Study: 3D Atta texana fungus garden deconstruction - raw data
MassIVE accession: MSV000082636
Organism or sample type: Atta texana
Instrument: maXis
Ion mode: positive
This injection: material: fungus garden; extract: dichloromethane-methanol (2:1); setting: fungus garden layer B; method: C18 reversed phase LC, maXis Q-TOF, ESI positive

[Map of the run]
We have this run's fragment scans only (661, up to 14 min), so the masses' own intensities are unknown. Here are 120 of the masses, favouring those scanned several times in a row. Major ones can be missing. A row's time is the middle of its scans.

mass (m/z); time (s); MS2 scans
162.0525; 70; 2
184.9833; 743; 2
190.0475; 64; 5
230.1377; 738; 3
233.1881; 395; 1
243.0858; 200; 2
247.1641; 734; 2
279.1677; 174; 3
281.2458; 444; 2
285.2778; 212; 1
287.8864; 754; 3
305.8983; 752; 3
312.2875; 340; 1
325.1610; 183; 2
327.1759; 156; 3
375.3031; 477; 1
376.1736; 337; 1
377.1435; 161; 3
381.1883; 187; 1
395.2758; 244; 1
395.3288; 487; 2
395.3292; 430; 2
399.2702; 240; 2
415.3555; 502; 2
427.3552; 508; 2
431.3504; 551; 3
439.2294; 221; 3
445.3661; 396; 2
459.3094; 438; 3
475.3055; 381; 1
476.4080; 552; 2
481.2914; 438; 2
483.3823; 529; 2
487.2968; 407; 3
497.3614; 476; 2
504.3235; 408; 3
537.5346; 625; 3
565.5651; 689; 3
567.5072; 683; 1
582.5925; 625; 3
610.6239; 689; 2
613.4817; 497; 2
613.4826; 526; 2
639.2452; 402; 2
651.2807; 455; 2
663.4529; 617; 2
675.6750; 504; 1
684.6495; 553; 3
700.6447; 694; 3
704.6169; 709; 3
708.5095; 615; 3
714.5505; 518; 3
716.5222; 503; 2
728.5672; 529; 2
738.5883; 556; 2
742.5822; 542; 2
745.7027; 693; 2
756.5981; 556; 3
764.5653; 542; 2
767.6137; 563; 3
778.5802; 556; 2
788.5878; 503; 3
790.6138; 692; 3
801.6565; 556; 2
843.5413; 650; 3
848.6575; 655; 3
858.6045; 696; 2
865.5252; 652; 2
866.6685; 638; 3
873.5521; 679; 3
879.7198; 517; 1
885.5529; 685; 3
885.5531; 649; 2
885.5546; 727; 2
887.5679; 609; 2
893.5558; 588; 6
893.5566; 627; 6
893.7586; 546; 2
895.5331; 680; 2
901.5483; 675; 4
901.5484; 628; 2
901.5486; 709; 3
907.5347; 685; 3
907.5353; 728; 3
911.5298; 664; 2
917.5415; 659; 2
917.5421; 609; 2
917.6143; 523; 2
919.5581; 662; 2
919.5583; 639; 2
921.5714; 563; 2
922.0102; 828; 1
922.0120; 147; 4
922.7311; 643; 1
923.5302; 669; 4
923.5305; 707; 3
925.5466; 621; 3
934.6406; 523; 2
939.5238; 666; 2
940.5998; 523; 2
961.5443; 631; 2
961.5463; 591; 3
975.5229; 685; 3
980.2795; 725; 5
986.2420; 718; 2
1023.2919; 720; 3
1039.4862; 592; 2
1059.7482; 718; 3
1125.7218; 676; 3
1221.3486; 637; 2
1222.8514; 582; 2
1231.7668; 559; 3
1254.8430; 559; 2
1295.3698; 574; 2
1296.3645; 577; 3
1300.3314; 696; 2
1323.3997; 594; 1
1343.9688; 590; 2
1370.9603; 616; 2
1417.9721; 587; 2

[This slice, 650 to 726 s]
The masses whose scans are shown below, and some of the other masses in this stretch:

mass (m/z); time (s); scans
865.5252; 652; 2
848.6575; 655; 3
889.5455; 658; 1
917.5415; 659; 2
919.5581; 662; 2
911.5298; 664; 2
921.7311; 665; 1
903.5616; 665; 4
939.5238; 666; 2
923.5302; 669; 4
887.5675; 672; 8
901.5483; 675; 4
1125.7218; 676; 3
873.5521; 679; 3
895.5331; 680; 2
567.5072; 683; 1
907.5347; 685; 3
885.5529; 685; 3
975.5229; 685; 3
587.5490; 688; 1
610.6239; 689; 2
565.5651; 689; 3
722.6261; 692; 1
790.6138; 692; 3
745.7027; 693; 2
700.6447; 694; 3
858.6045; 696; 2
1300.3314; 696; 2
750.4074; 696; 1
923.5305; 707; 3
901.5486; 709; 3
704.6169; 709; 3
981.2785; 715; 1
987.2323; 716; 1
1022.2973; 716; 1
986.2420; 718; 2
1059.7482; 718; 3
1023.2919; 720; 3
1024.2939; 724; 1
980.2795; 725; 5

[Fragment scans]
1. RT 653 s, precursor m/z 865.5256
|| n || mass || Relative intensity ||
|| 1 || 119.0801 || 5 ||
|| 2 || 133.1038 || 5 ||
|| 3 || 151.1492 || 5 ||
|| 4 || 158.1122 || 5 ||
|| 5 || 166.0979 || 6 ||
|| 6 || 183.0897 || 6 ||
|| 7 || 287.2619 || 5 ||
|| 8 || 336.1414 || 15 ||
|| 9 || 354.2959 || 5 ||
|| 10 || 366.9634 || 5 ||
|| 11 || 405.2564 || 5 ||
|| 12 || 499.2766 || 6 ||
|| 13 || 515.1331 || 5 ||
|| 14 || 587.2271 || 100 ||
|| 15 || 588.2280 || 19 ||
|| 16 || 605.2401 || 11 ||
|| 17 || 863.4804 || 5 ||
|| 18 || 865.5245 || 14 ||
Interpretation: Tentative composition C55H69N4O5+. Another ion of the same compound would help confirm this. (p = 0.64).
Peak assignments: 166.0979 = C8H12N3O+; 336.1414 = C15H20N4O5+•; 405.2564 = C31H33+; 499.2766 = C35H35N2O+; 515.1331 = C30H19N4O5+; 587.2271 = C35H31N4O5+; 865.5245 = precursor

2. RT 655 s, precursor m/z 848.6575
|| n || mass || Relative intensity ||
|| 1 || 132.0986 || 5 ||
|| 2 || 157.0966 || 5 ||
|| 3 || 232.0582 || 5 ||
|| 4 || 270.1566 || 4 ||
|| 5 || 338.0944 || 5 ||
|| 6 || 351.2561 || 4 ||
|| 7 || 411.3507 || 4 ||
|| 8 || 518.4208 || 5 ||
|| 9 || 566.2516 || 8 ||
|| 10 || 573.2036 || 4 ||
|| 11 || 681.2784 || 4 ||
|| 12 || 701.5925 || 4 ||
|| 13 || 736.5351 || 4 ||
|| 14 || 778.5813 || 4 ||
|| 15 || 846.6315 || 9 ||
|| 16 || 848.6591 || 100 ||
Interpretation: Tentative composition C48H91NNaO9+. Another ion of the same compound would help confirm this.

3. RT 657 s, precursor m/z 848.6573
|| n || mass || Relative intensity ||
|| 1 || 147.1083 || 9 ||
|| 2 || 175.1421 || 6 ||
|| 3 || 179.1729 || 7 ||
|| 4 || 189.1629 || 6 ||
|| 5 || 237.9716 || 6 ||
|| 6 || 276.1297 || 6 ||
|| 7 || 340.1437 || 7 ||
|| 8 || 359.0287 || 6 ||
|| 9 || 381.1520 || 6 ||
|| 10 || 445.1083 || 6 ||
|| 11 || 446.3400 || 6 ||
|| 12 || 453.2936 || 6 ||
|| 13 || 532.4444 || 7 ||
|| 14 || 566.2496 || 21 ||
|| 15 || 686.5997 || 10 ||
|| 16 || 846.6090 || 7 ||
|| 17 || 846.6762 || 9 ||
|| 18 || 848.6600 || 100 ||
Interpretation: Tentative composition C48H91NNaO9+. Another ion of the same compound would help confirm this.

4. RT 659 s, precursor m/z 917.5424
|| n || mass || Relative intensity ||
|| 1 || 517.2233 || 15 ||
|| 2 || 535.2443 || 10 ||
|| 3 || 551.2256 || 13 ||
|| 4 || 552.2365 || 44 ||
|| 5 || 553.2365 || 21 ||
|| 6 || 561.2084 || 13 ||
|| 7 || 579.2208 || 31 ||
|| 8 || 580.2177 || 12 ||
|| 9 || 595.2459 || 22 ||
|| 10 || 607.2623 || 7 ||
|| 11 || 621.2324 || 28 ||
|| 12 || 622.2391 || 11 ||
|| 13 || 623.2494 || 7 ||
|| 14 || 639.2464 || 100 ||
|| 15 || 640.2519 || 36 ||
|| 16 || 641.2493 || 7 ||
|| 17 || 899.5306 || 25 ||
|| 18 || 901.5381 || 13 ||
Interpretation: Tentative composition C55H73N4O8+. (p = 0.59).
Peak assignments: 535.2443 = C30H35N2O7+; 553.2365 = C38H33O4+; 561.2084 = C30H31N3O8+•; 579.2208 = C33H31N4O6+; 580.2177 = C34H32N2O7+•; 595.2459 = C35H35N2O7+; 621.2324 = C35H33N4O7+; 622.2391 = C35H34N4O7+•; 623.2494 = C35H35N4O7+; 639.2464 = C35H35N4O8+; 899.5306 = C55H71N4O7+

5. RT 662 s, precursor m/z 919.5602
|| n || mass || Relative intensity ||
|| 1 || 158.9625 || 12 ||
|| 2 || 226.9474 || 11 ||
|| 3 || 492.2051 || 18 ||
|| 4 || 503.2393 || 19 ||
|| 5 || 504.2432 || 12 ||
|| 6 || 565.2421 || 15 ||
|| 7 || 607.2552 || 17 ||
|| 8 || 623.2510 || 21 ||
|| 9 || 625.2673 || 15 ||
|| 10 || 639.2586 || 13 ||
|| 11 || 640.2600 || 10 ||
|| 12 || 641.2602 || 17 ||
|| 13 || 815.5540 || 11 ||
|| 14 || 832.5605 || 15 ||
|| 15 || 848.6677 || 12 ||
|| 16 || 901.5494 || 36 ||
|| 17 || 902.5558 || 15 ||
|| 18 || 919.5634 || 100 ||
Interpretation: Mass differences fit H2O to 901.5494.

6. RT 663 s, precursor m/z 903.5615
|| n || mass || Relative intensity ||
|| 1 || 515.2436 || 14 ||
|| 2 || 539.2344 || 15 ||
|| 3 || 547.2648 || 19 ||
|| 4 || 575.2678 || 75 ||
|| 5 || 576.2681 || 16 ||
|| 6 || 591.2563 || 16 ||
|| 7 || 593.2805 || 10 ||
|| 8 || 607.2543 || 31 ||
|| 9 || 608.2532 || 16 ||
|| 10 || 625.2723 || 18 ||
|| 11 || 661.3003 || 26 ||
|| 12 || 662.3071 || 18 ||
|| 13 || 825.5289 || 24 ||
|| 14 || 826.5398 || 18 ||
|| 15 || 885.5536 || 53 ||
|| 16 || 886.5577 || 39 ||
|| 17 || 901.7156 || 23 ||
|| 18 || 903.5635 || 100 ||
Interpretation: Likely formula C55H74N4O7 ([M+H]+, ion C55H75N4O7+). (p = 0.75). Likely class: Tetrapyrroles and derivatives.
Peak assignments: 547.2648 = C31H37N3O6+•; 575.2678 = C35H35N4O4+; 576.2681 = C32H38N3O7+; 607.2543 = C35H35N4O6+; 608.2532 = C36H36N2O7+•; 661.3003 = C39H41N4O6+; 662.3071 = C39H42N4O6+•; 825.5289 = C53H69N4O4+; 885.5536 = C55H73N4O6+; 886.5577 = C55H74N4O6+•; 903.5635 = precursor
Candidates for C55H74N4O7 [M+H]+, with the chance of each: C=Cc1c(C)c2cc3nc(c4c5nc(cc6[nH]c(cc1[nH]2)c(C)c6CC)C(C)=C5C(=O)OC4(O)C(=O)OC)C(CCC(=O)OCC=C(C)CCCC(C)CCCC(C)CCCC(C)C)C3C 14%; C=Cc1c(C)c2cc3nc(c4c5nc(cc6[nH]c(cc1[nH]2)c(C)c6CC)C(C)=C5C1(O)OOC41C(=O)OC)C(CCC(=O)OCC=C(C)CCCC(C)CCCC(C)CCCC(C)C)C3C 4%; something else 82%

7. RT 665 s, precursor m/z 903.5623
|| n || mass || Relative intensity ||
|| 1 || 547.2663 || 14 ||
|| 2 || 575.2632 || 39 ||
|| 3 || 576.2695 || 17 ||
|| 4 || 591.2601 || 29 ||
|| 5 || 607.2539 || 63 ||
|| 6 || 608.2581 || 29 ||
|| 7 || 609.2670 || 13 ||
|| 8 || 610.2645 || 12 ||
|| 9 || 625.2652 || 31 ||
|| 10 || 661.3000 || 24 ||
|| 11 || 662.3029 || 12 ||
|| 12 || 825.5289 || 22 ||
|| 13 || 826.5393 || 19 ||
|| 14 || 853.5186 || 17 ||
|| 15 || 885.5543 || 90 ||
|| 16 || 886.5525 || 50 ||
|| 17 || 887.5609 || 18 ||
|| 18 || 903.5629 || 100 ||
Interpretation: Likely formula C55H74N4O7 ([M+H]+, ion C55H75N4O7+). (p = 0.82).
Peak assignments: 547.2663 = C33H39O7+; 575.2632 = C35H35N4O4+; 591.2601 = C35H35N4O5+; 607.2539 = C35H35N4O6+; 609.2670 = C35H37N4O6+; 610.2645 = C36H38N2O7+•; 625.2652 = C35H37N4O7+; 661.3000 = C39H41N4O6+; 825.5289 = C53H69N4O4+; 885.5543 = C55H73N4O6+; 903.5629 = precursor
Candidates for C55H74N4O7 [M+H]+, with the chance of each: C=Cc1c(C)c2cc3nc(c4c5nc(cc6[nH]c(cc1[nH]2)c(C)c6CC)C(C)=C5C(=O)OC4(O)C(=O)OC)C(CCC(=O)OCC=C(C)CCCC(C)CCCC(C)CCCC(C)C)C3C 18%; C=Cc1c(C)c2cc3nc(c4c5[nH]c(cc6nc(cc1[nH]2)C(CO)=C6CC)c(C)c5C(=O)C4(O)C(=O)OC)C(CCC(=O)OCC=C(C)CCCC(C)CCCC(C)CCCC(C)C)C3C (in silico) 3%; something else 79%

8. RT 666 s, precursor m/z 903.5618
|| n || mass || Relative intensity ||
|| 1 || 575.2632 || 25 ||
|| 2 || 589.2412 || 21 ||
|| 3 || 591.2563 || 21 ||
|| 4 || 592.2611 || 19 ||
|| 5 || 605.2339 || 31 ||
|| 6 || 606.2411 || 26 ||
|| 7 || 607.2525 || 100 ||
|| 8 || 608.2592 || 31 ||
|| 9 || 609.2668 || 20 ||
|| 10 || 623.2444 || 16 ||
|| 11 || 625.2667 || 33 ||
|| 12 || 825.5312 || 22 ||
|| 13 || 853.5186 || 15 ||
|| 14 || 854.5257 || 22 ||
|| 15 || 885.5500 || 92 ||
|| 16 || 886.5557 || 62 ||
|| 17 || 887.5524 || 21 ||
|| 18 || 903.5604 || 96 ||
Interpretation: Likely formula C55H74N4O7 ([M+H]+, ion C55H75N4O7+). (p = 0.82).
Peak assignments: 575.2632 = C35H35N4O4+; 589.2412 = C35H33N4O5+; 607.2525 = C35H35N4O6+; 608.2592 = C35H36N4O6+•; 625.2667 = C35H37N4O7+; 825.5312 = C53H69N4O4+; 885.5500 = C55H73N4O6+; 886.5557 = C55H74N4O6+•; 903.5604 = precursor
Candidates for C55H74N4O7 [M+H]+, with the chance of each: C=Cc1c(C)c2cc3nc(c4c5nc(cc6[nH]c(cc1[nH]2)c(C)c6CC)C(C)=C5C(=O)OC4(O)C(=O)OC)C(CCC(=O)OCC=C(C)CCCC(C)CCCC(C)CCCC(C)C)C3C 18%; C=Cc1c(C)c2cc3nc(c4c5[nH]c(cc6nc(cc1[nH]2)C(CO)=C6CC)c(C)c5C(=O)C4(O)C(=O)OC)C(CCC(=O)OCC=C(C)CCCC(C)CCCC(C)CCCC(C)C)C3C (in silico) 3%; something else 79%

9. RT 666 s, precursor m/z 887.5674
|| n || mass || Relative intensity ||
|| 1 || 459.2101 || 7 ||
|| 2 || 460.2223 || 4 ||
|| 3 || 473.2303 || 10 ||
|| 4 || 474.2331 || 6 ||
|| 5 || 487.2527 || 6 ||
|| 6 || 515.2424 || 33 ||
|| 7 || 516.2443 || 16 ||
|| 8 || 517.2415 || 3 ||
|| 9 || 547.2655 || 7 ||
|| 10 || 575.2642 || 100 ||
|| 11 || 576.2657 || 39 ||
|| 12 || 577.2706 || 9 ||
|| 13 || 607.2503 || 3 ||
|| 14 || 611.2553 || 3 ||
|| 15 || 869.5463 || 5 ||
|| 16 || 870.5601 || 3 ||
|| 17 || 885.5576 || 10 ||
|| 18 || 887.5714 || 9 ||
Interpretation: Tentative composition C55H75N4O6+. (p = 0.68).
Peak assignments: 459.2101 = C36H27+; 460.2223 = C27H30N3O4+; 487.2527 = C25H35N4O6+; 575.2642 = C35H35N4O4+; 887.5714 = precursor

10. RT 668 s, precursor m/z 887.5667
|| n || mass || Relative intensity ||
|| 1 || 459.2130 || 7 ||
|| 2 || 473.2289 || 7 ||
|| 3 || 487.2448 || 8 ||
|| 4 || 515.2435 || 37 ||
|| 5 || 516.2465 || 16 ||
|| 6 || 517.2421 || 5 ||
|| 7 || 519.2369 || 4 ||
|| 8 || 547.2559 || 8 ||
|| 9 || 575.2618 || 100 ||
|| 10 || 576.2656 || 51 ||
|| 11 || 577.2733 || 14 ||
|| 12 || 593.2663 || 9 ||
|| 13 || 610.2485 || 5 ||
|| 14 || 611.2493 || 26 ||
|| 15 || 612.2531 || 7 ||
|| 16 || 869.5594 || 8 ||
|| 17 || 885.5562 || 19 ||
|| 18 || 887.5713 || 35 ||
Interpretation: Tentative composition C55H75N4O6+. A better scan would help confirm this. (p = 0.77).
Peak assignments: 517.2421 = C29H33N4O5+; 575.2618 = C35H35N4O4+; 593.2663 = C36H37N2O6+; 869.5594 = C55H73N4O5+; 887.5713 = precursor
Candidates for C55H74N4O6 [M+H]+, with the chance of each: Bacteriochlorophyll B, CC=C1c2cc3[nH]c4c(c3C)C(=O)C(C(=O)OC)c4c3nc(cc4[nH]c(cc(n2)C1C)c(C(C)=O)c4C)C(C)C3CCC(=O)OCC=C(C)CCCC(C)CCCC(C)CCCC(C)C 6%; C=Cc1c(C)c2cc3nc(c4c5[nH]c(cc6nc(cc1[nH]2)C(=CO)C6CC)c(C)c5C(=O)C4C(=O)OC)C(CCC(=O)OCC=C(C)CCCC(C)CCCC(C)CCCC(C)C)C3C 5%; C=Cc1c(=CO)c2cc3nc(c4c5nc(cc6[nH]c(cc1[nH]2)c(C)c6CC)=C(C)C5=C(O)C4C(=O)OC)C(CCC(=O)OCC=C(C)CCCC(C)CCCC(C)CCCC(C)C)C3C 4%; C=Cc1c(C)c2cc3nc(c4c5[nH]c(cc6nc(cc1[nH]2)C(CO)=C6CC)c(C)c5C(O)=C4C(=O)OC)C(CCC(=O)OCC=C(C)CCCC(C)CCCC(C)CCCC(C)C)C3C 4%; something else 81%

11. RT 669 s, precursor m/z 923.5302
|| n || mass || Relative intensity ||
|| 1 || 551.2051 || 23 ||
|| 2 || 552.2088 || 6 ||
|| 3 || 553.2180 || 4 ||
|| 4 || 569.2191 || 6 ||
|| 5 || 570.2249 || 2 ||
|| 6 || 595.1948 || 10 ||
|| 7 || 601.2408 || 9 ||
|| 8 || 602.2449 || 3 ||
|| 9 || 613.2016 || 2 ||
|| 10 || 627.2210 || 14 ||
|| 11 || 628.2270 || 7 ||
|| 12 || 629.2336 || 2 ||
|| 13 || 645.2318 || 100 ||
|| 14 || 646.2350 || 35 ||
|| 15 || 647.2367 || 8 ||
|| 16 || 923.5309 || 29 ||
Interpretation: Tentative composition C55H72N4NaO7+. A better scan would help confirm this. (p = 0.68).
Peak assignments: 569.2191 = C35H29N4O4+; 595.1948 = C34H28N4NaO5+; 627.2210 = C35H32N4NaO6+; 628.2270 = C37H35NNaO7+; 923.5309 = precursor

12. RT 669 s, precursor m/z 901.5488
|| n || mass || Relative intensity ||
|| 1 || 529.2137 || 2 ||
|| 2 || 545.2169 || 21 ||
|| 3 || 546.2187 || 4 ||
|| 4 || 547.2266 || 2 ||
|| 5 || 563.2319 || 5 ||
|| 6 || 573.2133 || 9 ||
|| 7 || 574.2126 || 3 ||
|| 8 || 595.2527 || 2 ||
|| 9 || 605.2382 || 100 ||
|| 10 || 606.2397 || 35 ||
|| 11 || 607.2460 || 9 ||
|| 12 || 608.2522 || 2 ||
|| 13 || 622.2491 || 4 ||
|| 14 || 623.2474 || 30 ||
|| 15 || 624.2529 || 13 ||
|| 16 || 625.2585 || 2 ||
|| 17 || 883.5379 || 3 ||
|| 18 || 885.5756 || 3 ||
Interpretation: Likely formula C55H72N4O7 ([M+H]+, ion C55H73N4O7+). (p = 0.82). Likely class: Tetrapyrroles and derivatives.
Peak assignments: 545.2169 = C33H29N4O4+; 573.2133 = C34H29N4O5+; 605.2382 = C35H33N4O6+; 623.2474 = C35H35N4O7+
Candidates for C55H72N4O7 [M+H]+, with the chance of each: C=Cc1c(C)c2cc3nc(c4c5[nH]c(cc6nc(cc1[nH]2)C(C=O)=C6CC)c(C)c5C(=O)C4(O)C(=O)OC)C(CCC(=O)OCC=C(C)CCCC(C)CCCC(C)CCCC(C)C)C3C 35%; something else 65%

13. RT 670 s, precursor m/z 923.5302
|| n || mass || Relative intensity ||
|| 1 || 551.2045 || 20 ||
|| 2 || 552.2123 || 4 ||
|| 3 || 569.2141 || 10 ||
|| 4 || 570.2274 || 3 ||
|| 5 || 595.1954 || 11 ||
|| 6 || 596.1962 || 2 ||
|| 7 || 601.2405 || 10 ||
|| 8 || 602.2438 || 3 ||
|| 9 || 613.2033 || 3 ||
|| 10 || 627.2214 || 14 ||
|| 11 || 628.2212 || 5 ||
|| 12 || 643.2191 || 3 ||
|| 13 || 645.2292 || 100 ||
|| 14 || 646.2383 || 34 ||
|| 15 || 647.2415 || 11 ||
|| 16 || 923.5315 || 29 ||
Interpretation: Tentative composition C55H72N4NaO7+. A better scan would help confirm this. (p = 0.69).
Peak assignments: 569.2141 = C33H30N4NaO4+; 595.1954 = C34H28N4NaO5+; 601.2405 = C34H34N4NaO5+; 627.2214 = C35H32N4NaO6+; 645.2292 = C35H34N4NaO7+; 923.5315 = precursor

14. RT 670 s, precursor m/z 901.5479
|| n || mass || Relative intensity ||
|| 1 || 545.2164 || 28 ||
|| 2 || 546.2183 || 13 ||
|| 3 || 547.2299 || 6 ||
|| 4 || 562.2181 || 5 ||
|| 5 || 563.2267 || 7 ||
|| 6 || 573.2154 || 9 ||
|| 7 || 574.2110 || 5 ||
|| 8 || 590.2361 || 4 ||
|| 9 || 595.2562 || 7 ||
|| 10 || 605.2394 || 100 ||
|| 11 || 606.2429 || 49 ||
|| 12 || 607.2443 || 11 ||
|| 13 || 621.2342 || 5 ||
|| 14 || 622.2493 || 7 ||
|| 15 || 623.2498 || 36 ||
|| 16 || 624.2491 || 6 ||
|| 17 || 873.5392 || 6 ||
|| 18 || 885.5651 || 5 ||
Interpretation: Likely formula C55H72N4O7 ([M+H]+, ion C55H73N4O7+). (p = 0.80).
Peak assignments: 545.2164 = C33H29N4O4+; 563.2267 = C33H31N4O5+; 573.2154 = C34H29N4O5+; 595.2562 = C34H35N4O6+; 605.2394 = C35H33N4O6+; 621.2342 = C35H33N4O7+; 623.2498 = C35H35N4O7+
Candidates for C55H72N4O7 [M+H]+, with the chance of each: C=Cc1c(C)c2cc3nc(c4c5[nH]c(cc6nc(cc1[nH]2)C(C=O)=C6CC)c(C)c5C(=O)C4(O)C(=O)OC)C(CCC(=O)OCC=C(C)CCCC(C)CCCC(C)CCCC(C)C)C3C 34%; something else 66%

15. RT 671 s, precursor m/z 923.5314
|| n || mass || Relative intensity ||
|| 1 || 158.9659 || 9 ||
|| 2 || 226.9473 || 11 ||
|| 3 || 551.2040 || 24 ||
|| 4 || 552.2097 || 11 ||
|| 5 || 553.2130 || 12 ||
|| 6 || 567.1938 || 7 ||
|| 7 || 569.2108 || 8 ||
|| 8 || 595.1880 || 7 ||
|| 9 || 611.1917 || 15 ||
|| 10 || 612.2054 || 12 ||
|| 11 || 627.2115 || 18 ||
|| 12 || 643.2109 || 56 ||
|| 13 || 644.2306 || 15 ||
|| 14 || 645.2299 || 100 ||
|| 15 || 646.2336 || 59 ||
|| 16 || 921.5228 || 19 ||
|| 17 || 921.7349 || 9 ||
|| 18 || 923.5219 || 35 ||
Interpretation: Tentative composition C55H72N4NaO7+. A better scan would help confirm this. (p = 0.69).
Peak assignments: 553.2130 = C36H29N2O4+; 611.1917 = C34H28N4NaO6+; 627.2115 = C36H32N2NaO7+; 645.2299 = C35H34N4NaO7+; 923.5219 = precursor

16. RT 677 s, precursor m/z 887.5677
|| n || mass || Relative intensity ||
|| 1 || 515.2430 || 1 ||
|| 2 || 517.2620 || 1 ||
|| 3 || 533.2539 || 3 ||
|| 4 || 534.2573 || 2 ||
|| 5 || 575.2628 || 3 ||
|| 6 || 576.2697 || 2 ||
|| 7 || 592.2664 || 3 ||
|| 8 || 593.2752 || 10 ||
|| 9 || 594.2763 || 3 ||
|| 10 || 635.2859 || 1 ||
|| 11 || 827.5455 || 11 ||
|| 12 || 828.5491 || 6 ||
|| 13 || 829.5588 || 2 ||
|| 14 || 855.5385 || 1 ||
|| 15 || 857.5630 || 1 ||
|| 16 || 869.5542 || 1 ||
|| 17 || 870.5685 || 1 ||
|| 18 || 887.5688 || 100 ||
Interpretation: Tentative composition C55H75N4O6+. A better scan would help confirm this. (p = 0.78).
Peak assignments: 517.2620 = C33H33N4O2+; 533.2539 = C33H33N4O3+; 534.2573 = C30H36N3O6+; 575.2628 = C35H35N4O4+; 576.2697 = C35H36N4O4+•; 592.2664 = C37H38NO6+; 593.2752 = C35H37N4O5+; 635.2859 = C37H39N4O6+; 827.5455 = C53H71N4O4+; 829.5588 = C53H73N4O4+; 855.5385 = C54H71N4O5+; 869.5542 = C55H73N4O5+; 870.5685 = C55H74N4O5+•; 887.5688 = precursor
Candidates for C55H74N4O6 [M+H]+, with the chance of each: Bacteriochlorophyll B, CC=C1c2cc3[nH]c4c(c3C)C(=O)C(C(=O)OC)c4c3nc(cc4[nH]c(cc(n2)C1C)c(C(C)=O)c4C)C(C)C3CCC(=O)OCC=C(C)CCCC(C)CCCC(C)CCCC(C)C 6%; C=Cc1c(C)c2cc3nc(c4c5[nH]c(cc6nc(cc1[nH]2)C(=CO)C6CC)c(C)c5C(=O)C4C(=O)OC)C(CCC(=O)OCC=C(C)CCCC(C)CCCC(C)CCCC(C)C)C3C 5%; C=Cc1c(=CO)c2cc3nc(c4c5nc(cc6[nH]c(cc1[nH]2)c(C)c6CC)=C(C)C5=C(O)C4C(=O)OC)C(CCC(=O)OCC=C(C)CCCC(C)CCCC(C)CCCC(C)C)C3C 4%; C=Cc1c(C)c2cc3nc(c4c5[nH]c(cc6nc(cc1[nH]2)C(CO)=C6CC)c(C)c5C(O)=C4C(=O)OC)C(CCC(=O)OCC=C(C)CCCC(C)CCCC(C)CCCC(C)C)C3C 4%; something else 81%

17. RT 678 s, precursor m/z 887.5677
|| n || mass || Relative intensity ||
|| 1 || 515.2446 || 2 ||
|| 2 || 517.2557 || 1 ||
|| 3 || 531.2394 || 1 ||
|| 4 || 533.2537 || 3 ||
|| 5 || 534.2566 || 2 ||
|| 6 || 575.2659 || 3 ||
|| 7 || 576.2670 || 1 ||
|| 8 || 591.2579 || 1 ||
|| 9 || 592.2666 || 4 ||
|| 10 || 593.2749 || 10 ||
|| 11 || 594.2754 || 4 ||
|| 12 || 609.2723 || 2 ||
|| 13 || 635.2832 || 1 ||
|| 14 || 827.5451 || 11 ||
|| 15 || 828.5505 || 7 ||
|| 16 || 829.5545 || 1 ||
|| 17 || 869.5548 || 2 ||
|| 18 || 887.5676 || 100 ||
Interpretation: Tentative composition C55H75N4O6+. A better scan would help confirm this. (p = 0.86).
Peak assignments: 517.2557 = C32H37O6+; 531.2394 = C33H31N4O3+; 533.2537 = C33H33N4O3+; 534.2566 = C30H36N3O6+; 575.2659 = C35H35N4O4+; 591.2579 = C35H35N4O5+; 592.2666 = C37H38NO6+; 593.2749 = C35H37N4O5+; 609.2723 = C35H37N4O6+; 635.2832 = C37H39N4O6+; 827.5451 = C53H71N4O4+; 828.5505 = C53H72N4O4+•; 869.5548 = C55H73N4O5+; 887.5676 = precursor
Candidates for C55H74N4O6 [M+H]+, with the chance of each: Bacteriochlorophyll B, CC=C1c2cc3[nH]c4c(c3C)C(=O)C(C(=O)OC)c4c3nc(cc4[nH]c(cc(n2)C1C)c(C(C)=O)c4C)C(C)C3CCC(=O)OCC=C(C)CCCC(C)CCCC(C)CCCC(C)C 12%; C=Cc1c(C)c2cc3nc(c4c5[nH]c(cc6nc(cc1[nH]2)C(=O)C6(C)CC)c(C)c5C(=O)C4C(=O)OC)C(CCC(=O)OCC=C(C)CCCC(C)CCCC(C)CCCC(C)C)C3C 4%; something else 84%

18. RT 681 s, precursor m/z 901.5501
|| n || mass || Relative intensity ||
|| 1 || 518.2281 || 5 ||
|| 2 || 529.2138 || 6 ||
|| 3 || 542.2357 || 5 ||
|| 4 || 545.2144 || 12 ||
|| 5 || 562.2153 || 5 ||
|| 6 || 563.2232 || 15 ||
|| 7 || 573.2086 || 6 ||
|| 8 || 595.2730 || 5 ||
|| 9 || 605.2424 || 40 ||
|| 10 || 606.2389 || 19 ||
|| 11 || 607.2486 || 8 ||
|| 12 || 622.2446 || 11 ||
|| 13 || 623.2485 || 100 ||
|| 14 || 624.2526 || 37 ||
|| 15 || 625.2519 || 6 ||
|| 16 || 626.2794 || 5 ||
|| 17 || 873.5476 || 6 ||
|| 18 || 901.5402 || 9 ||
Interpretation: [M+H]+ of C55H72N4O7; a weak lead is C=CC1=C(C)C2=NC1=CC1=NC(=C(CC)C1=CO)C=c1[nH]c3c(c1C)C(=O)C(O)(C(=O)OC)C=3C1=NC(=C2)C(C)C1CCC(=O)OCC=C(C)CCCC(C)CCCC(C)CCCC(C)C or something close to it. (p = 0.56).
Peak assignments: 518.2281 = C29H32N3O6+; 529.2138 = C34H29N2O4+; 545.2144 = C30H31N3O7+•; 605.2424 = C37H35NO7+•; 622.2446 = C35H34N4O7+•; 623.2485 = C35H35N4O7+; 873.5476 = C54H73N4O6+; 901.5402 = precursor

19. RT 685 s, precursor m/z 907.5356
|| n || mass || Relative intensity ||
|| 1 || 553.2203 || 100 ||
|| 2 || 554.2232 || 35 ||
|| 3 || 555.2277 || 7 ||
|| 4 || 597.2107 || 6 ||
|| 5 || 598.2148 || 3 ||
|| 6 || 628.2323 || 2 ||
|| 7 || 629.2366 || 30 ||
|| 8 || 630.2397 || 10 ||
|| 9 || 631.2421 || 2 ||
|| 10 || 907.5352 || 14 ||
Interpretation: Tentative composition C55H72N4NaO6+. (p = 0.51).
Peak assignments: 597.2107 = C34H30N4NaO5+; 907.5352 = precursor
Candidates for C55H72N4O6 [M+Na]+, with the chance of each: Pheophytin-b, C=Cc1c(C)c2cc3nc(c4c5[nH]c(cc6nc(cc1[nH]2)C(C=O)=C6CC)c(C)c5C(=O)C4C(=O)OC)C(CCC(=O)OCC=C(C)CCCC(C)CCCC(C)CCCC(C)C)C3C 13%; something else 87%

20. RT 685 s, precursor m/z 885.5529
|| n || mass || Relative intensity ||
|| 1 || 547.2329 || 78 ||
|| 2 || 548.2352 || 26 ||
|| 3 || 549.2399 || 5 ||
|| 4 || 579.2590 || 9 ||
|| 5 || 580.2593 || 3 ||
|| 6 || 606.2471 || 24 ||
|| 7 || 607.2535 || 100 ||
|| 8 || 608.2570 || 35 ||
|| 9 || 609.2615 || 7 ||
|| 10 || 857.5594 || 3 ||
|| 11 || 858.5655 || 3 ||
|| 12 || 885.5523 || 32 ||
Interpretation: Likely formula C55H72N4O6 ([M+H]+, ion C55H73N4O6+). (p = 0.90).
Peak assignments: 547.2329 = C33H31N4O4+; 579.2590 = C34H35N4O5+; 606.2471 = C35H34N4O6+•; 607.2535 = C35H35N4O6+; 885.5523 = precursor

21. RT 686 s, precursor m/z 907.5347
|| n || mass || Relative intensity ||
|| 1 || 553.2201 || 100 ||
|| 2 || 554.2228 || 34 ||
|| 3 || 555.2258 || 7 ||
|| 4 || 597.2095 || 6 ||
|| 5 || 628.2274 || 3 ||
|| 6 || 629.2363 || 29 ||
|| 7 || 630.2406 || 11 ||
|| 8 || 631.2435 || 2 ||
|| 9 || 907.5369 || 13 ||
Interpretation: Elutes with scan 20, and together they fit one molecule, C55H72N4O6, as [M+H]+ there and [M+Na]+ here. The ion is then C55H72N4NaO6+.
Peak assignments: 597.2095 = C34H30N4NaO5+; 907.5369 = precursor
Candidates for C55H72N4O6 [M+Na]+, with the chance of each: Pheophytin-b, C=Cc1c(C)c2cc3nc(c4c5[nH]c(cc6nc(cc1[nH]2)C(C=O)=C6CC)c(C)c5C(=O)C4C(=O)OC)C(CCC(=O)OCC=C(C)CCCC(C)CCCC(C)CCCC(C)C)C3C 13%; something else 87%

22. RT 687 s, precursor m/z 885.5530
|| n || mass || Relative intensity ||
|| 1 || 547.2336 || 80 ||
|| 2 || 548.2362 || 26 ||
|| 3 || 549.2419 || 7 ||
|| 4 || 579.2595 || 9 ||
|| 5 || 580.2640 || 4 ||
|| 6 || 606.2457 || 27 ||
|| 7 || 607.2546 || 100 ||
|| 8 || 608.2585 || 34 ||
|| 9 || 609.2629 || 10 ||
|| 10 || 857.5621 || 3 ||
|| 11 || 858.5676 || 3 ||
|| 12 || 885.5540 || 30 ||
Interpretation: Likely formula C55H72N4O6 ([M+H]+, ion C55H73N4O6+). (p = 0.90). Likely class: Tetrapyrroles and derivatives.
Peak assignments: 547.2336 = C33H31N4O4+; 579.2595 = C34H35N4O5+; 606.2457 = C35H34N4O6+•; 607.2546 = C35H35N4O6+; 885.5540 = precursor

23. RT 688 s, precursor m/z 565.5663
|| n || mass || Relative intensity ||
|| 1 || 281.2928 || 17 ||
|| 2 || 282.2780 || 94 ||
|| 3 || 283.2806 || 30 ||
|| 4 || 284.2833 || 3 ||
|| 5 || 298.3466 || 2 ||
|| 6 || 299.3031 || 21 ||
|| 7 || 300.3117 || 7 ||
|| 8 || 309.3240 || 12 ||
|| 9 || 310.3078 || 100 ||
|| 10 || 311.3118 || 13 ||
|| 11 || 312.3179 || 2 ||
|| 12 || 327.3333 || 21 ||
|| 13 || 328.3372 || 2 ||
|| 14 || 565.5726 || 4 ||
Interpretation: Ion formula C36H73N2O2+; adduct and structure open. A better scan would help confirm this.

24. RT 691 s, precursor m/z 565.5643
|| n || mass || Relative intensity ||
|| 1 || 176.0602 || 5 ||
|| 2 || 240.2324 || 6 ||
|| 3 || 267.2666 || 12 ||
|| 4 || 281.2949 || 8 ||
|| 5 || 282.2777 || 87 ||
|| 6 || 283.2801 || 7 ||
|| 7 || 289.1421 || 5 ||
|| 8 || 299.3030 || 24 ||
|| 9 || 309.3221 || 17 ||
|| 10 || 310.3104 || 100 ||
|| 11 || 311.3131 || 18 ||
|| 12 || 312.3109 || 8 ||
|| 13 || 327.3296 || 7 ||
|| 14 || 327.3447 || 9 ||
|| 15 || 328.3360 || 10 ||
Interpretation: Likely formula C36H72N2O2 ([M+H]+, ion C36H73N2O2+). A better scan would help confirm this. (p = 0.83).
Peak assignments: 240.2324 = C15H30NO+; 267.2666 = C18H35O+; 281.2949 = C18H37N2+; 282.2777 = C18H36NO+; 310.3104 = C20H40NO+
Candidates for C36H72N2O2 [M+H]+, with the chance of each: N-[2-(hexadecanoylamino)ethyl]octadecanamide, CCCCCCCCCCCCCCCCCC(=O)NCCNC(=O)CCCCCCCCCCCCCCC 48%; something else 52%

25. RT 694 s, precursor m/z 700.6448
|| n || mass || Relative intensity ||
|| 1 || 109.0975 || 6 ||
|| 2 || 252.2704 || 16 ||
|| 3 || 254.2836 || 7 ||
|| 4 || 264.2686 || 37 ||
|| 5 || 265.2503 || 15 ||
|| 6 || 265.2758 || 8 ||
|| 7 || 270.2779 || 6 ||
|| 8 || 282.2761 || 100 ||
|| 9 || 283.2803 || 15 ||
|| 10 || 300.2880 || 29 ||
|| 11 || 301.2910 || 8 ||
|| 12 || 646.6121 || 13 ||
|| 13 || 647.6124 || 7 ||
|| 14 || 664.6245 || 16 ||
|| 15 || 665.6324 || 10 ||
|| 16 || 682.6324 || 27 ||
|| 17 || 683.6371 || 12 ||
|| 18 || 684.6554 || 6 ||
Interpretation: Ion formula C42H86NO6+; adduct and structure open.

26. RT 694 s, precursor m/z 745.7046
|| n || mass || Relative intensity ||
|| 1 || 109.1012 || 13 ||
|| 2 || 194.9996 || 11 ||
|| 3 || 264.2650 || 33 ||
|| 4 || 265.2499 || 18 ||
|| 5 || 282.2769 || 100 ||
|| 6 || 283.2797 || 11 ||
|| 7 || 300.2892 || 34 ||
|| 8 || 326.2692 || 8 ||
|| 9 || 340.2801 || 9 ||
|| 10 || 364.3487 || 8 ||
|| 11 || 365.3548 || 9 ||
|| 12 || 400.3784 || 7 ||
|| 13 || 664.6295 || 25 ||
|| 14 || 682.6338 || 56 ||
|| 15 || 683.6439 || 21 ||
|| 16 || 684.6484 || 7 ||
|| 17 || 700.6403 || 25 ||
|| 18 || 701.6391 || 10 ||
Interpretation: Low-mass fragments fit 109.1012 C8H13+.

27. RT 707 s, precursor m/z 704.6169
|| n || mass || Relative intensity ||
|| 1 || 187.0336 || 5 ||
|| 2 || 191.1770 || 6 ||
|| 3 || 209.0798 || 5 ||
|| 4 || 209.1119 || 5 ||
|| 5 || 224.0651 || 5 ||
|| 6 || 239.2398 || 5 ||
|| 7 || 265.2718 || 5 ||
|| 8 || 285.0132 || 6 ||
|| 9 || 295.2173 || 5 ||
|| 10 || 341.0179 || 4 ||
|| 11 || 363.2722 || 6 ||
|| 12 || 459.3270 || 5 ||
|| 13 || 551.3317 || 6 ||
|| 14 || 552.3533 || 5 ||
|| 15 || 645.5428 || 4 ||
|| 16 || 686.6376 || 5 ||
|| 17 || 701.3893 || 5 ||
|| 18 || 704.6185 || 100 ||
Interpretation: Ion formula C42H83NNaO5+; adduct and structure open. Another ion of the same compound would help confirm this.

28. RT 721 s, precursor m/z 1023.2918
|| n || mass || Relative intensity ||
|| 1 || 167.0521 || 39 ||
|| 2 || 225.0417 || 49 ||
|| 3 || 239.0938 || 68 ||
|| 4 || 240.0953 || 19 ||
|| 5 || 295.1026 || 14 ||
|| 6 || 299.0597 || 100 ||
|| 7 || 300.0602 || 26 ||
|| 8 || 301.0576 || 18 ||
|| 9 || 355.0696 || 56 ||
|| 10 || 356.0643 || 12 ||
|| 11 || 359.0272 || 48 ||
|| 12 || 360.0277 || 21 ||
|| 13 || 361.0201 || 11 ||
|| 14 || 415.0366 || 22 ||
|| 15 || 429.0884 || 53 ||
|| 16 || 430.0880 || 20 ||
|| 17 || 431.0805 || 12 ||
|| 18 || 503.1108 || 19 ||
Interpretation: Likely siloxane background ion. (p = 0.95)

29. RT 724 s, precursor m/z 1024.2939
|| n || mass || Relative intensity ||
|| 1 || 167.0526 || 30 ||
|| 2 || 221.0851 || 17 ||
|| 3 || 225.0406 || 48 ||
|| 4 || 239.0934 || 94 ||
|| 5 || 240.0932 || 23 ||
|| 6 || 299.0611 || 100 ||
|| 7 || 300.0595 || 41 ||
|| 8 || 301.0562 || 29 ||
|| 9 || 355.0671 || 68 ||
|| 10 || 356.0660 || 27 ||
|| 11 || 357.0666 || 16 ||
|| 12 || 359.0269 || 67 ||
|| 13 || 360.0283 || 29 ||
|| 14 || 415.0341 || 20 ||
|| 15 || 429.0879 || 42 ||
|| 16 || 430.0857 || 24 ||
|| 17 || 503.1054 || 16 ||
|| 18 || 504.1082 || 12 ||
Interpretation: Likely siloxane background ion. (p = 0.95)

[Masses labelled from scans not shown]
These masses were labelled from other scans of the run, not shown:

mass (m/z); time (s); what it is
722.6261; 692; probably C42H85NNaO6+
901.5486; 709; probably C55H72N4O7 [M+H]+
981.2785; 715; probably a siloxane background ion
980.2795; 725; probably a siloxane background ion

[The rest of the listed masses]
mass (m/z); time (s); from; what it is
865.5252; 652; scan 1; tentatively C55H69N4O5+
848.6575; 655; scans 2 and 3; tentatively C48H91NNaO9+
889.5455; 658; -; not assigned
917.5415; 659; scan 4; tentatively C55H73N4O8+
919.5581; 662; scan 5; not assigned
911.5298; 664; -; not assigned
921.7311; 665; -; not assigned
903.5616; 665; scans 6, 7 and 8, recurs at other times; probably C55H74N4O7 [M+H]+ (perhaps background, or a peak's tail)
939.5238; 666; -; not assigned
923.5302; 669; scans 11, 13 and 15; tentatively C55H72N4NaO7+
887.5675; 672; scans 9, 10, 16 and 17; tentatively C55H75N4O6+
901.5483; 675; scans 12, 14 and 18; tentatively C=CC1=C(C)C2=NC1=CC1=NC(=C(CC)C1=CO)C=c1[nH]c3c(c1C)C(=O)C(O)(C(=O)OC)C=3C1=NC(=C2)C(C)C1CCC(=O)OCC=C(C)CCCC(C)CCCC(C)CCCC(C)C or an isomer, C55H72N4O7 [M+H]+
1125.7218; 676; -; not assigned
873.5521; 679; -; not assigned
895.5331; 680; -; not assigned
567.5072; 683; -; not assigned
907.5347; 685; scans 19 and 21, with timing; probably [M+Na]+ of the molecule that gives 885.5529 (C55H72N4O6)
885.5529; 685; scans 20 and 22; probably C55H72N4O6 [M+H]+
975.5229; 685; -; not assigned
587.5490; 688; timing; probably [M+Na]+ of the molecule that gives 565.5651 (C36H72N2O2)
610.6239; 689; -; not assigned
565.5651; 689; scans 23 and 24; probably C36H72N2O2 [M+H]+
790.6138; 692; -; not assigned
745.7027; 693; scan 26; not assigned
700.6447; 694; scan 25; probably C42H86NO6+
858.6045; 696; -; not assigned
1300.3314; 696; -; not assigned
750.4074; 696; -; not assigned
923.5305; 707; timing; probably [M+Na]+ of the molecule that gives 901.5486 (C55H72N4O7)
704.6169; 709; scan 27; probably C42H83NNaO5+
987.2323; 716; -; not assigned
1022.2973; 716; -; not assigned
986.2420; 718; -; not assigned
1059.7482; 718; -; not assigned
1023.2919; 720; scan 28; probably a siloxane background ion
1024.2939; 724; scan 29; probably a siloxane background ion

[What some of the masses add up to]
- At 685 s, 2 masses probably come from one molecule, C55H72N4O6: 885.5529 [M+H]+ and 907.5347 [M+Na]+.
- At 689 s, 2 masses probably come from one molecule, C36H72N2O2: 565.5651 [M+H]+ and 587.5490 [M+Na]+.
- At 709 s, 2 masses probably come from one molecule, C55H72N4O7: 901.5486 [M+H]+ and 923.5305 [M+Na]+.